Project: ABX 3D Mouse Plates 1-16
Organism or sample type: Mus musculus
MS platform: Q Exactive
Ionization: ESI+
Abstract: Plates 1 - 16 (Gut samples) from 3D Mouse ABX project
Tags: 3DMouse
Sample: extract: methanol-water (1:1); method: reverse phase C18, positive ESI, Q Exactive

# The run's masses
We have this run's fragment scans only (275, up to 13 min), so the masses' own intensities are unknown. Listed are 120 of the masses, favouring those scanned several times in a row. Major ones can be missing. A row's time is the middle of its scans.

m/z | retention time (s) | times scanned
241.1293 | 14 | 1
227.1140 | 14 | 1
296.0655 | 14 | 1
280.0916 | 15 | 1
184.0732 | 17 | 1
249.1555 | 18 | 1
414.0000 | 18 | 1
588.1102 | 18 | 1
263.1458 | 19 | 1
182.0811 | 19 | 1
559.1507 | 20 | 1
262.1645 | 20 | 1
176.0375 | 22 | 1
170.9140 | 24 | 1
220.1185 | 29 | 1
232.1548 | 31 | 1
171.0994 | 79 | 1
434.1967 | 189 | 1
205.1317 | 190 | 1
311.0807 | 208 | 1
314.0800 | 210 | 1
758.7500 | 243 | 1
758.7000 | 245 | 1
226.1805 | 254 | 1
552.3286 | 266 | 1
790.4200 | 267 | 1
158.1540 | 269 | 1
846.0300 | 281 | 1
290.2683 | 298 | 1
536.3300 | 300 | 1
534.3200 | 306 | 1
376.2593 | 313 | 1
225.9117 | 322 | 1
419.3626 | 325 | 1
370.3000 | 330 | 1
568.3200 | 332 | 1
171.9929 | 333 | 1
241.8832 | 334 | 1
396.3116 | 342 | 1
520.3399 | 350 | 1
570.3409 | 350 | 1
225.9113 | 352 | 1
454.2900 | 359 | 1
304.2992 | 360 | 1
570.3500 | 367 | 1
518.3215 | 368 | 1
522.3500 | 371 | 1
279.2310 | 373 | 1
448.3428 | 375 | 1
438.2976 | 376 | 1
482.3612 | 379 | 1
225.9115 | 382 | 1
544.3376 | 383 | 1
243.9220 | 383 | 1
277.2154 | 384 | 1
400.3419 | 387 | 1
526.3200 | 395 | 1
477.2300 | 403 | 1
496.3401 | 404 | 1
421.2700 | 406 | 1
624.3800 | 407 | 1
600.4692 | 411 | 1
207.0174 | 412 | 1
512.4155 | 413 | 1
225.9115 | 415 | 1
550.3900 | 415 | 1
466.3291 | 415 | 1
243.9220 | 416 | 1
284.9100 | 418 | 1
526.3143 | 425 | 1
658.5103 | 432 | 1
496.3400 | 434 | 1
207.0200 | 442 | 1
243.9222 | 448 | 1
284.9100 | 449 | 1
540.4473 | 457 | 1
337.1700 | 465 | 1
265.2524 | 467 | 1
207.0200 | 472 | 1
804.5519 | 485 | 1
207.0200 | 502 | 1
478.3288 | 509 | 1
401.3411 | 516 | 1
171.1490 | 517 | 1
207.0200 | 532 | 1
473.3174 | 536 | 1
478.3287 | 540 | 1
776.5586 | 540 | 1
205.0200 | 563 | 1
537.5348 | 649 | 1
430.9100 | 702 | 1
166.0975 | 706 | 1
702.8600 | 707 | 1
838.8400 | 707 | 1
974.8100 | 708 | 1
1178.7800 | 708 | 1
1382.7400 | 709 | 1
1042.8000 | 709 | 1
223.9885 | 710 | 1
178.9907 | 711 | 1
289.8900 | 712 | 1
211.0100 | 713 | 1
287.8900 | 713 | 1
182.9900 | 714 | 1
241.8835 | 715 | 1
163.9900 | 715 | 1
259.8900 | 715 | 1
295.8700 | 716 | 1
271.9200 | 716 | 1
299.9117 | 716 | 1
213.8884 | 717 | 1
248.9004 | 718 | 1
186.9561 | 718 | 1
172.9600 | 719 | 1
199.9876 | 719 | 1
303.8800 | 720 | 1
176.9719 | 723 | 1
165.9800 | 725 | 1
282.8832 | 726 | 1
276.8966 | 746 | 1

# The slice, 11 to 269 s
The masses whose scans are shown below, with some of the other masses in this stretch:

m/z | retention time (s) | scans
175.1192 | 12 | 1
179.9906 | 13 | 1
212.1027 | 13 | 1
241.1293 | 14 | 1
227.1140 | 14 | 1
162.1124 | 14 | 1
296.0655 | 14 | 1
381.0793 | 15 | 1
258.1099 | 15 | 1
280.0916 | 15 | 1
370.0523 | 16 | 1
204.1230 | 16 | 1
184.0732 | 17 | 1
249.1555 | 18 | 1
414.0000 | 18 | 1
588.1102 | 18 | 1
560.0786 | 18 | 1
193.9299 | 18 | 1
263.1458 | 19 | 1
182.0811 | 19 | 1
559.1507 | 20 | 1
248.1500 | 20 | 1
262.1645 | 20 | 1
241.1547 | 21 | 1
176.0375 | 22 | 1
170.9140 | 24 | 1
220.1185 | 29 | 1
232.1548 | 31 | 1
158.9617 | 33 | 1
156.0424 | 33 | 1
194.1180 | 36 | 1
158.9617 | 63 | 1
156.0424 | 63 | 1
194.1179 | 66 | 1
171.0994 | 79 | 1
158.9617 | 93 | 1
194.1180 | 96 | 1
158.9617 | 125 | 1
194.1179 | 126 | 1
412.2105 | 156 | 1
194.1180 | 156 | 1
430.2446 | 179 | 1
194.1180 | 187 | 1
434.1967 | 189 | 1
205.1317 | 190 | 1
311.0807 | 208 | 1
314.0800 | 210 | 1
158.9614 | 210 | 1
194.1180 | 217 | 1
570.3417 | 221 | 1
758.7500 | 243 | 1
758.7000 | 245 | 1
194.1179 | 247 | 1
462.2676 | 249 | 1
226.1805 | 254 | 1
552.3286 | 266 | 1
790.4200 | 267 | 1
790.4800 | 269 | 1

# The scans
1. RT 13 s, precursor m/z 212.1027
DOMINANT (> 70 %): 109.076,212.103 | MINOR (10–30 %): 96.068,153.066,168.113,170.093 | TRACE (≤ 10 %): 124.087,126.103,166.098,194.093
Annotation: [M+H]+ of C9H13N3O3, probably N-Acetyl-3-methylhistidine, CC(=O)NC(Cc1cncn1C)C(=O)O. (p = 0.71). Likely class: Carboxylic acids and derivatives.
Peaks:
- 109.076 C6H9N2+
- 126.103 C6H12N3+
- 153.066 C7H9N2O2+ (*C(Cc1cncn1C)C(=O)O)
- 166.098 C8H12N3O+
- 168.113 C8H14N3O+
- 170.093 C7H12N3O2+
- 194.093 C9H12N3O2+
- 212.103 precursor
Candidates for C9H13N3O3 [M+H]+, with the chance of each:
- N-Acetyl-3-methylhistidine, CC(=O)NC(Cc1cncn1C)C(=O)O (0.71)
- N-Acetyl-1-methyl-histidine, CC(=O)NC(Cc1cn(C)cn1)C(=O)O (0.07)
- not listed (0.22)

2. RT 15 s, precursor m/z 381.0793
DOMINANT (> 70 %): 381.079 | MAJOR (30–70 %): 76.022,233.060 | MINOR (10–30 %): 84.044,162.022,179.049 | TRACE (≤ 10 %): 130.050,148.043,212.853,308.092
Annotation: Fragments with one fitting formula: 130.050 C5H8NO3+, 84.044 C4H6NO+. Tentative formulas, best first: C13H21N2O7S2+ 0.09.

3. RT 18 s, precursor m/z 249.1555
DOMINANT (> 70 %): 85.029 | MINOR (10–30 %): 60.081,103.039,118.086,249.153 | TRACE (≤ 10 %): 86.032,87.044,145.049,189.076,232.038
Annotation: Fragments with one fitting formula: 118.086 C5H12NO2+, 87.044 C4H7O2+, 60.081 C3H10N+. Tentative formulas, best first: C9H21N4O4+ 0.28.

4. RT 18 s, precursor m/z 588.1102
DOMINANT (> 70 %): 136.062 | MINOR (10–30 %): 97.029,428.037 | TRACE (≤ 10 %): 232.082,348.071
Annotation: Likely CCOC1OC(COP(=O)(O)OP(=O)(O)OCC2OC(n3cnc4c(N)ncnc43)C(O)C2O)C(O)C1O or a close isomer (C17H27N5O14P2, [M+H]+). (p = 0.70). Likely class: Purine nucleotides.
Peaks:
- 97.029 C5H5O2+
- 136.062 C5H6N5+
- 232.082 C9H14NO6+

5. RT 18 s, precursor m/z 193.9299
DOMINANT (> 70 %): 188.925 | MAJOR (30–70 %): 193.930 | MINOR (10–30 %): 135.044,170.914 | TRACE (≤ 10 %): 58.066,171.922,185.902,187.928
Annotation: Likely inorganic or metal-containing ion. (p = 0.80)

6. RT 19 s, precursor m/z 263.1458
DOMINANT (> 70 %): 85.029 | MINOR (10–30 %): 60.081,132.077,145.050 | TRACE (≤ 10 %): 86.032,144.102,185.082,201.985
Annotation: The ion is C8H19N6O4+. This scan alone may not settle the call. (p = 0.95).
Peaks:
- 60.081 C3H10N+
- 85.029 C4H5O2+
- 132.077 C4H10N3O2+

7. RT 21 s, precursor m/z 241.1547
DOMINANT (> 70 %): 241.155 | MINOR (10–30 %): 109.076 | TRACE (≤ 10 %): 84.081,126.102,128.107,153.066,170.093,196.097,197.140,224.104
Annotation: The ion is C12H21N2O3+. (p = 0.92). Likely class: Carboxylic acids and derivatives. This scan alone may not settle the call.
Peaks:
- 84.081 C5H10N+
- 109.076 C6H9N2+
- 128.107 C7H14NO+
- 153.066 C7H9N2O2+
- 196.097 C10H14NO3+
- 241.155 precursor
Candidates for C12H20N2O3 [M+H]+, with the chance of each:
- 6-amino-2-(hex-5-ynoylamino)hexanoic acid, C#CCCCC(=O)NC(CCCCN)C(=O)O (0.10)
- O=C(NC1(C(=O)O)CCCC1)C1CCCCN1 (0.05)
- not listed (0.85)

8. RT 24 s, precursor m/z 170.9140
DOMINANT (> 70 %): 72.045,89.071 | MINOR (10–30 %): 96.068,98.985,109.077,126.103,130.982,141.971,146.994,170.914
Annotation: Unknown.

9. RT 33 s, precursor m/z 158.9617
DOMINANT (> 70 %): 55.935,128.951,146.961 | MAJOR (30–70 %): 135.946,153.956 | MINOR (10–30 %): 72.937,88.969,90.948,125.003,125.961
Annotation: Likely salt cluster ion. (p = 0.80)

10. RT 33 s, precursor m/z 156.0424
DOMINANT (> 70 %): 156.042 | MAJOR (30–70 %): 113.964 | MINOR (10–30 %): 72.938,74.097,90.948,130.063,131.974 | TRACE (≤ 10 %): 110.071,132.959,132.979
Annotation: Likely inorganic or metal-containing ion. This scan alone may not settle the call. (p = 0.74)

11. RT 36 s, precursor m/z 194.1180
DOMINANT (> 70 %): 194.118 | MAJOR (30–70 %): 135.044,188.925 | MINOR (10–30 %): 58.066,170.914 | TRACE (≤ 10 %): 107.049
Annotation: [M]+ of C11H16NO2; a weak lead is (4-carboxyphenyl)methyl-trimethylazanium, C[N+](C)(C)Cc1ccc(C(=O)O)cc1 or something close to it. (p = 0.52). Likely class: Benzene and substituted derivatives.
Peaks:
- 58.066 C3H8N+
- 135.044 C8H7O2+
- 194.118 precursor
Candidates for C11H16NO2 [M]+, with the chance of each:
- (4-carboxyphenyl)methyl-trimethylazanium, C[N+](C)(C)Cc1ccc(C(=O)O)cc1 (0.43)
- (3-carboxyphenyl)methyl-trimethylazanium, C[N+](C)(C)Cc1cccc(C(=O)O)c1 (0.03)
- not listed (0.54)

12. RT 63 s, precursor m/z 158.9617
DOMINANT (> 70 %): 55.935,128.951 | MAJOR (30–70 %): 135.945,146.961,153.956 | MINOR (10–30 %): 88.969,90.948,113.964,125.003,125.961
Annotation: Likely salt cluster ion. (p = 0.80)

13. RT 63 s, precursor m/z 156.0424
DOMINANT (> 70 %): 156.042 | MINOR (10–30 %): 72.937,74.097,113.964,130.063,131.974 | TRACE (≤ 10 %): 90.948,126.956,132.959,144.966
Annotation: Likely inorganic or metal-containing ion. This scan alone may not settle the call. (p = 0.72)

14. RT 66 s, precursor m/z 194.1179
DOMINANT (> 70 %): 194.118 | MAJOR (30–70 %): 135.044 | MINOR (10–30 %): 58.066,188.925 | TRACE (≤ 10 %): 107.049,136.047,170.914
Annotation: [M]+ of C11H16NO2; a weak lead is (4-carboxyphenyl)methyl-trimethylazanium, C[N+](C)(C)Cc1ccc(C(=O)O)cc1 or something close to it. (p = 0.52). Likely class: Benzene and substituted derivatives.
Peaks:
- 58.066 C3H8N+
- 107.049 C7H7O+
- 135.044 C8H7O2+
- 194.118 precursor
Candidates for C11H16NO2 [M]+, with the chance of each:
- (4-carboxyphenyl)methyl-trimethylazanium, C[N+](C)(C)Cc1ccc(C(=O)O)cc1 (0.43)
- (3-carboxyphenyl)methyl-trimethylazanium, C[N+](C)(C)Cc1cccc(C(=O)O)c1 (0.03)
- not listed (0.54)

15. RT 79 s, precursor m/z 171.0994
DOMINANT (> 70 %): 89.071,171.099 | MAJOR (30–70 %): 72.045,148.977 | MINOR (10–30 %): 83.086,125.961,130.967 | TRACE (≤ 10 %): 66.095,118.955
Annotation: Not annotated.

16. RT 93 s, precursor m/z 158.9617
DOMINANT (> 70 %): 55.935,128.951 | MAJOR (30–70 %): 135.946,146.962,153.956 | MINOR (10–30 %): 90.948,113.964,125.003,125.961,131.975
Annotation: Likely salt cluster ion. (p = 0.80)

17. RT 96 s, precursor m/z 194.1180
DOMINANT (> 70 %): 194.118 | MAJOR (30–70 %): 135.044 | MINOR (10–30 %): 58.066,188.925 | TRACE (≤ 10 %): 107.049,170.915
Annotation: Tentatively (4-carboxyphenyl)methyl-trimethylazanium, C[N+](C)(C)Cc1ccc(C(=O)O)cc1 (C11H16NO2, [M]+). (p = 0.57).
Peaks:
- 58.066 C3H8N+
- 135.044 C8H7O2+
- 194.118 precursor
Candidates for C11H16NO2 [M]+, with the chance of each:
- (4-carboxyphenyl)methyl-trimethylazanium, C[N+](C)(C)Cc1ccc(C(=O)O)cc1 (0.57)
- (3-carboxyphenyl)methyl-trimethylazanium, C[N+](C)(C)Cc1cccc(C(=O)O)c1 (0.06)
- not listed (0.37)

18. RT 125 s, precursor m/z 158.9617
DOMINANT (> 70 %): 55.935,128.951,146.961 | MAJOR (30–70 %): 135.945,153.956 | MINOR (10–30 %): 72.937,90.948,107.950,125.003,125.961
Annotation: Likely salt cluster ion. (p = 0.80)

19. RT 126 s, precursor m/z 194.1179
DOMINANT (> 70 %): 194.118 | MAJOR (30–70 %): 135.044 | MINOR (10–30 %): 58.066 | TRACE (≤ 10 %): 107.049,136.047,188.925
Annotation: Tentatively (4-carboxyphenyl)methyl-trimethylazanium, C[N+](C)(C)Cc1ccc(C(=O)O)cc1 (C11H16NO2, [M]+). (p = 0.57).
Peaks:
- 58.066 C3H8N+
- 135.044 C8H7O2+
- 194.118 precursor
Candidates for C11H16NO2 [M]+, with the chance of each:
- (4-carboxyphenyl)methyl-trimethylazanium, C[N+](C)(C)Cc1ccc(C(=O)O)cc1 (0.57)
- (3-carboxyphenyl)methyl-trimethylazanium, C[N+](C)(C)Cc1cccc(C(=O)O)c1 (0.06)
- not listed (0.37)

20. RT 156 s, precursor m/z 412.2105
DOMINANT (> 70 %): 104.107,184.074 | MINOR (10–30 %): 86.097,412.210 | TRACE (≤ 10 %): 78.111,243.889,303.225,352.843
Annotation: A weak lead: LPC 9:1;O, C17H34NO8P, [M+H]+. (p = 0.73).
Peaks:
- 86.097 C5H12N+
- 104.107 C5H14NO+
- 184.074 C5H15NO4P+
- 412.210 precursor

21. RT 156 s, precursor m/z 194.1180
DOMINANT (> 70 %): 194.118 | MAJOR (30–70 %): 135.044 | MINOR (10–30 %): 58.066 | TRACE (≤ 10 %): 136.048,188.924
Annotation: Tentatively (4-carboxyphenyl)methyl-trimethylazanium, C[N+](C)(C)Cc1ccc(C(=O)O)cc1 (C11H16NO2, [M]+). (p = 0.57).
Peaks:
- 58.066 C3H8N+
- 135.044 C8H7O2+
- 194.118 precursor
Candidates for C11H16NO2 [M]+, with the chance of each:
- (4-carboxyphenyl)methyl-trimethylazanium, C[N+](C)(C)Cc1ccc(C(=O)O)cc1 (0.57)
- (3-carboxyphenyl)methyl-trimethylazanium, C[N+](C)(C)Cc1cccc(C(=O)O)c1 (0.06)
- not listed (0.37)

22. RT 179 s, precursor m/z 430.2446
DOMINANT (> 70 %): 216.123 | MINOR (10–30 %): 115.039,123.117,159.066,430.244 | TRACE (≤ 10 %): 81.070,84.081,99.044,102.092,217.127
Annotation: [M+H]+ of C21H35NO8, probably COC(=O)CCC(=O)OCCN1C(C)(C)CC(OC(=O)CCC(=O)OC)CC1(C)C. (p = 0.78). Likely class: Carboxylic acids and derivatives.
Peaks:
- 81.070 C6H9+
- 84.081 C5H10N+ tetrahydropyridinium (piperidine type)
- 99.044 C5H7O2+
- 102.092 C5H12NO+
- 115.039 C5H7O3+ (*C(=O)CCC(=O)OC)
- 123.117 C9H15+
- 159.066 C7H11O4+ (*CCOC(=O)CCC(=O)OC)
- 216.123 C10H18NO4+
- 430.244 precursor
Candidates for C21H35NO8 [M+H]+, with the chance of each:
- COC(=O)CCC(=O)OCCN1C(C)(C)CC(OC(=O)CCC(=O)OC)CC1(C)C (0.78)
- not listed (0.22)

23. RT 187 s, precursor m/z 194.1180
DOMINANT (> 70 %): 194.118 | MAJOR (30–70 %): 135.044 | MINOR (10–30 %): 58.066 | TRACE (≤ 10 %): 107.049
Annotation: Tentatively (4-carboxyphenyl)methyl-trimethylazanium, C[N+](C)(C)Cc1ccc(C(=O)O)cc1 (C11H16NO2, [M]+). (p = 0.58).
Peaks:
- 58.066 C3H8N+
- 135.044 C8H7O2+
- 194.118 precursor
Candidates for C11H16NO2 [M]+, with the chance of each:
- (4-carboxyphenyl)methyl-trimethylazanium, C[N+](C)(C)Cc1ccc(C(=O)O)cc1 (0.58)
- (3-carboxyphenyl)methyl-trimethylazanium, C[N+](C)(C)Cc1cccc(C(=O)O)c1 (0.06)
- not listed (0.36)

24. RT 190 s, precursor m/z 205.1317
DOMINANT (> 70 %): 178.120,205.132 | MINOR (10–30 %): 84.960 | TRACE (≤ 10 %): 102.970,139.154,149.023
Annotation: Best ion formula, uncertain: C10H18N2NaO+. This scan alone may not settle the call. (p = 0.88).
Peaks:
- 178.120 C9H17NNaO+
- 205.132 precursor

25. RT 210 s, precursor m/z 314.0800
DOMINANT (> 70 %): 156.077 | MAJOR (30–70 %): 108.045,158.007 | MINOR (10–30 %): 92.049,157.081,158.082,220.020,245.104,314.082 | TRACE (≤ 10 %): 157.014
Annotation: Fragments with one fitting formula: 156.077 C6H10N3O2+, 108.045 C6H6NO+, 92.049 C6H6N+.

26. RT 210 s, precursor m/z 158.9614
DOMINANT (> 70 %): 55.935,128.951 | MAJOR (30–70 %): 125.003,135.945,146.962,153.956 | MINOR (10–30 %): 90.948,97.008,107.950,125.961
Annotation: Likely salt cluster ion. (p = 0.80)

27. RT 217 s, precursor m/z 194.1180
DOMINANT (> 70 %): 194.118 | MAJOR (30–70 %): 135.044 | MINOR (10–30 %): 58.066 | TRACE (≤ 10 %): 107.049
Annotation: Tentatively (4-carboxyphenyl)methyl-trimethylazanium, C[N+](C)(C)Cc1ccc(C(=O)O)cc1 (C11H16NO2, [M]+). (p = 0.58).
Peaks:
- 58.066 C3H8N+
- 135.044 C8H7O2+
- 194.118 precursor
Candidates for C11H16NO2 [M]+, with the chance of each:
- (4-carboxyphenyl)methyl-trimethylazanium, C[N+](C)(C)Cc1ccc(C(=O)O)cc1 (0.58)
- (3-carboxyphenyl)methyl-trimethylazanium, C[N+](C)(C)Cc1cccc(C(=O)O)c1 (0.06)
- not listed (0.36)

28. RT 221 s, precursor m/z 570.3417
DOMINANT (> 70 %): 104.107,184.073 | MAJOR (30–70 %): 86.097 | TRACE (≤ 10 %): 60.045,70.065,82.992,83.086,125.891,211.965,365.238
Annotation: A weak lead: LPC 18:1;O3, C26H52NO10P, [M+H]+. (p = 0.93).
Peaks:
- 70.065 C4H8N+
- 83.086 C6H11+
- 86.097 C5H12N+
- 104.107 C5H14NO+
- 184.073 C5H15NO4P+

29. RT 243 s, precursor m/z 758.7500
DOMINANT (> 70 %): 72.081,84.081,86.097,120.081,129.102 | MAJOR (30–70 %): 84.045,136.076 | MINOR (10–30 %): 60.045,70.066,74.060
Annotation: Tentative formulas, best first: C49H96N3O2+ 0.53. Assuming C49H96N3O2+: peaks explained: 136.076 C8H10NO+, 129.102 C6H13N2O+, 120.081 C8H10N+, 86.097 C5H12N+, 84.081 C5H10N+, 84.045 C4H6NO+, 74.060 C3H8NO+, 72.081 C4H10N+, 70.066 C4H8N+, 60.045 C2H6NO+.

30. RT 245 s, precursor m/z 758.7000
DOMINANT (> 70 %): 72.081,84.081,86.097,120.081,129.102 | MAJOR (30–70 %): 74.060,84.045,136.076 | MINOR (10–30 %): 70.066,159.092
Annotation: Fragments with one fitting formula: 159.092 C10H11N2+, 136.076 C8H10NO+, 129.102 C6H13N2O+, 120.081 C8H10N+, 86.097 C5H12N+, 84.081 C5H10N+, 84.045 C4H6NO+, 74.060 C3H8NO+, 72.081 C4H10N+, 70.066 C4H8N+.

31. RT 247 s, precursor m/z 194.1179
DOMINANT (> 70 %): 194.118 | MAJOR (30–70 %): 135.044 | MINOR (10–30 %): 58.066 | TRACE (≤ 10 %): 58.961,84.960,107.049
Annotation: Tentatively (4-carboxyphenyl)methyl-trimethylazanium, C[N+](C)(C)Cc1ccc(C(=O)O)cc1 (C11H16NO2, [M]+). (p = 0.58).
Peaks:
- 58.066 C3H8N+
- 135.044 C8H7O2+
- 194.118 precursor
Candidates for C11H16NO2 [M]+, with the chance of each:
- (4-carboxyphenyl)methyl-trimethylazanium, C[N+](C)(C)Cc1ccc(C(=O)O)cc1 (0.58)
- (3-carboxyphenyl)methyl-trimethylazanium, C[N+](C)(C)Cc1cccc(C(=O)O)c1 (0.06)
- not listed (0.36)

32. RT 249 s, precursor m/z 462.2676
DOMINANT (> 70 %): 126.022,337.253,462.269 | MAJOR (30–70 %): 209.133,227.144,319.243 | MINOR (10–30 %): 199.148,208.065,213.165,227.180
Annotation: Best ion formula, uncertain: C26H40NO4S+. (p = 0.64).
Peaks:
- 126.022 C2H8NO3S+
- 199.148 C15H19+
- 208.065 C7H14NO4S+
- 209.133 C16H17+
- 213.165 C16H21+
- 227.144 C16H19O+
- 227.180 C17H23+
- 319.243 C24H31+
- 337.253 C24H33O+
- 462.269 precursor

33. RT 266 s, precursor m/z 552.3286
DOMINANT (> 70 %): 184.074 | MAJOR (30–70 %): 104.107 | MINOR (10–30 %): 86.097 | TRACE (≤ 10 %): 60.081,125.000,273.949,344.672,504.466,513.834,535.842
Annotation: A weak lead: LPC 18:2;O2, C26H50NO9P, [M+H]+. (p = 0.91).
Peaks:
- 86.097 C5H12N+
- 104.107 C5H14NO+
- 184.074 C5H15NO4P+

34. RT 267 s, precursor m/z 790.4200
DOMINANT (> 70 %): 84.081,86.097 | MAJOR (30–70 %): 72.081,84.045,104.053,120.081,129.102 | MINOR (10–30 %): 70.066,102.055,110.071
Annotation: Fragments with one fitting formula: 129.102 C6H13N2O+, 120.081 C8H10N+, 110.071 C5H8N3+, 102.055 C4H8NO2+, 86.097 C5H12N+, 84.081 C5H10N+, 84.045 C4H6NO+, 72.081 C4H10N+, 70.066 C4H8N+.

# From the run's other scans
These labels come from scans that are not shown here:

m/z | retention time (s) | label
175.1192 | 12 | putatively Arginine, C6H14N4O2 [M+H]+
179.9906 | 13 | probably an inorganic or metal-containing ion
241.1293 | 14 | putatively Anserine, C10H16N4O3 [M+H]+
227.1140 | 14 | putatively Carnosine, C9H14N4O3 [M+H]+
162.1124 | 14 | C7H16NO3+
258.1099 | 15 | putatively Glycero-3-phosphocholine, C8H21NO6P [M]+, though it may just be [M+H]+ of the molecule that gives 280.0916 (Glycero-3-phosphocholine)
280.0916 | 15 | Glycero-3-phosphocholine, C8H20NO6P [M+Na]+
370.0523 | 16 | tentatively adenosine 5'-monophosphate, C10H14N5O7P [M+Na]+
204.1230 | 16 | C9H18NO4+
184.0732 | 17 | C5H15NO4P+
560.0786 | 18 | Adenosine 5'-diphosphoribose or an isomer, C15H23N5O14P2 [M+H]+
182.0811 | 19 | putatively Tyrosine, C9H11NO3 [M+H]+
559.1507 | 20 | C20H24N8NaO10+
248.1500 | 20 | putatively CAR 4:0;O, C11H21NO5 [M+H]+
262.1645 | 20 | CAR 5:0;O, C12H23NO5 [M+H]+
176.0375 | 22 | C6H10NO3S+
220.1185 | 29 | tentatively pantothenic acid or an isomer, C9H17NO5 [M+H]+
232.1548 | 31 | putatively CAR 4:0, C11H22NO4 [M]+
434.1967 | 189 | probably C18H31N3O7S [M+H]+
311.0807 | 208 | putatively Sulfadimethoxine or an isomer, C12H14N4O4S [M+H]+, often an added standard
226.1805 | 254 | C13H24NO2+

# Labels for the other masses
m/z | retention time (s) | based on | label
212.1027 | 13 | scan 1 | likely N-Acetyl-3-methylhistidine, C9H13N3O3 [M+H]+
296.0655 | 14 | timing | probably [M+K]+ of the molecule that gives 280.0916 (Glycero-3-phosphocholine)
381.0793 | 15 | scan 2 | no label
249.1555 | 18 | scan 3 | no label
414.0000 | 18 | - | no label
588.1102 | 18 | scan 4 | likely CCOC1OC(COP(=O)(O)OP(=O)(O)OCC2OC(n3cnc4c(N)ncnc43)C(O)C2O)C(O)C1O or an isomer, C17H27N5O14P2 [M+H]+
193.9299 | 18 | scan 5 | probably an inorganic or metal-containing ion
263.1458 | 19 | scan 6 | probably C8H19N6O4+
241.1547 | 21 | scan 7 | probably C12H21N2O3+
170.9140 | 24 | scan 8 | no label
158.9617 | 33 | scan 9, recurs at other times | probably a salt cluster ion (perhaps background, or a peak's tail)
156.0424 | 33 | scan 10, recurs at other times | probably an inorganic or metal-containing ion (perhaps background, or a peak's tail)
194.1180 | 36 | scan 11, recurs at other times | tentatively (4-carboxyphenyl)methyl-trimethylazanium or an isomer, C11H16NO2 [M]+, usually a lab contaminant (perhaps background, or a peak's tail)
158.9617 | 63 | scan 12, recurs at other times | probably a salt cluster ion (perhaps background, or a peak's tail)
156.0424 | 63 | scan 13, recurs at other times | probably an inorganic or metal-containing ion (perhaps background, or a peak's tail)
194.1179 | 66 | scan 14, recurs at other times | tentatively (4-carboxyphenyl)methyl-trimethylazanium or an isomer, C11H16NO2 [M]+, usually a lab contaminant (perhaps background, or a peak's tail)
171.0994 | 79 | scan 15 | no label
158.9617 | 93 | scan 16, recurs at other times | probably a salt cluster ion (perhaps background, or a peak's tail)
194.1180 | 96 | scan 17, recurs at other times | tentatively (4-carboxyphenyl)methyl-trimethylazanium, C11H16NO2 [M]+, usually a lab contaminant (perhaps background, or a peak's tail)
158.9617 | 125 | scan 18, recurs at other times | probably a salt cluster ion (perhaps background, or a peak's tail)
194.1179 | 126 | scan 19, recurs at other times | tentatively (4-carboxyphenyl)methyl-trimethylazanium, C11H16NO2 [M]+, usually a lab contaminant (perhaps background, or a peak's tail)
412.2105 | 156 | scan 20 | tentatively LPC 9:1;O, C17H34NO8P [M+H]+
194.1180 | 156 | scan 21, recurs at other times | tentatively (4-carboxyphenyl)methyl-trimethylazanium, C11H16NO2 [M]+, usually a lab contaminant (perhaps background, or a peak's tail)
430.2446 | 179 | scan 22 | likely COC(=O)CCC(=O)OCCN1C(C)(C)CC(OC(=O)CCC(=O)OC)CC1(C)C, C21H35NO8 [M+H]+, usually a lab contaminant
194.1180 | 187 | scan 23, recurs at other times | tentatively (4-carboxyphenyl)methyl-trimethylazanium, C11H16NO2 [M]+, usually a lab contaminant (perhaps background, or a peak's tail)
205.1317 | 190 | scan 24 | tentatively C10H18N2NaO+
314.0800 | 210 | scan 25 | no label
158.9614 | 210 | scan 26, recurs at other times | probably a salt cluster ion (perhaps background, or a peak's tail)
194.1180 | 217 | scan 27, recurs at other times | tentatively (4-carboxyphenyl)methyl-trimethylazanium, C11H16NO2 [M]+, usually a lab contaminant (perhaps background, or a peak's tail)
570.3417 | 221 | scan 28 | tentatively LPC 18:1;O3, C26H52NO10P [M+H]+
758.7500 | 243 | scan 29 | no label
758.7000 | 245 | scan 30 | no label
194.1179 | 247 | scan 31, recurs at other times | tentatively (4-carboxyphenyl)methyl-trimethylazanium, C11H16NO2 [M]+, usually a lab contaminant (perhaps background, or a peak's tail)
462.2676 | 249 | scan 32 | tentatively C26H40NO4S+
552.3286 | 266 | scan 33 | tentatively LPC 18:2;O2, C26H50NO9P [M+H]+
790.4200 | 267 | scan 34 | no label
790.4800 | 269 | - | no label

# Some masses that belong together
- At 15 s, 2 masses probably come from one molecule, Glycero-3-phosphocholine (C8H20NO6P): 280.0916 [M+Na]+ and 296.0655 [M+K]+.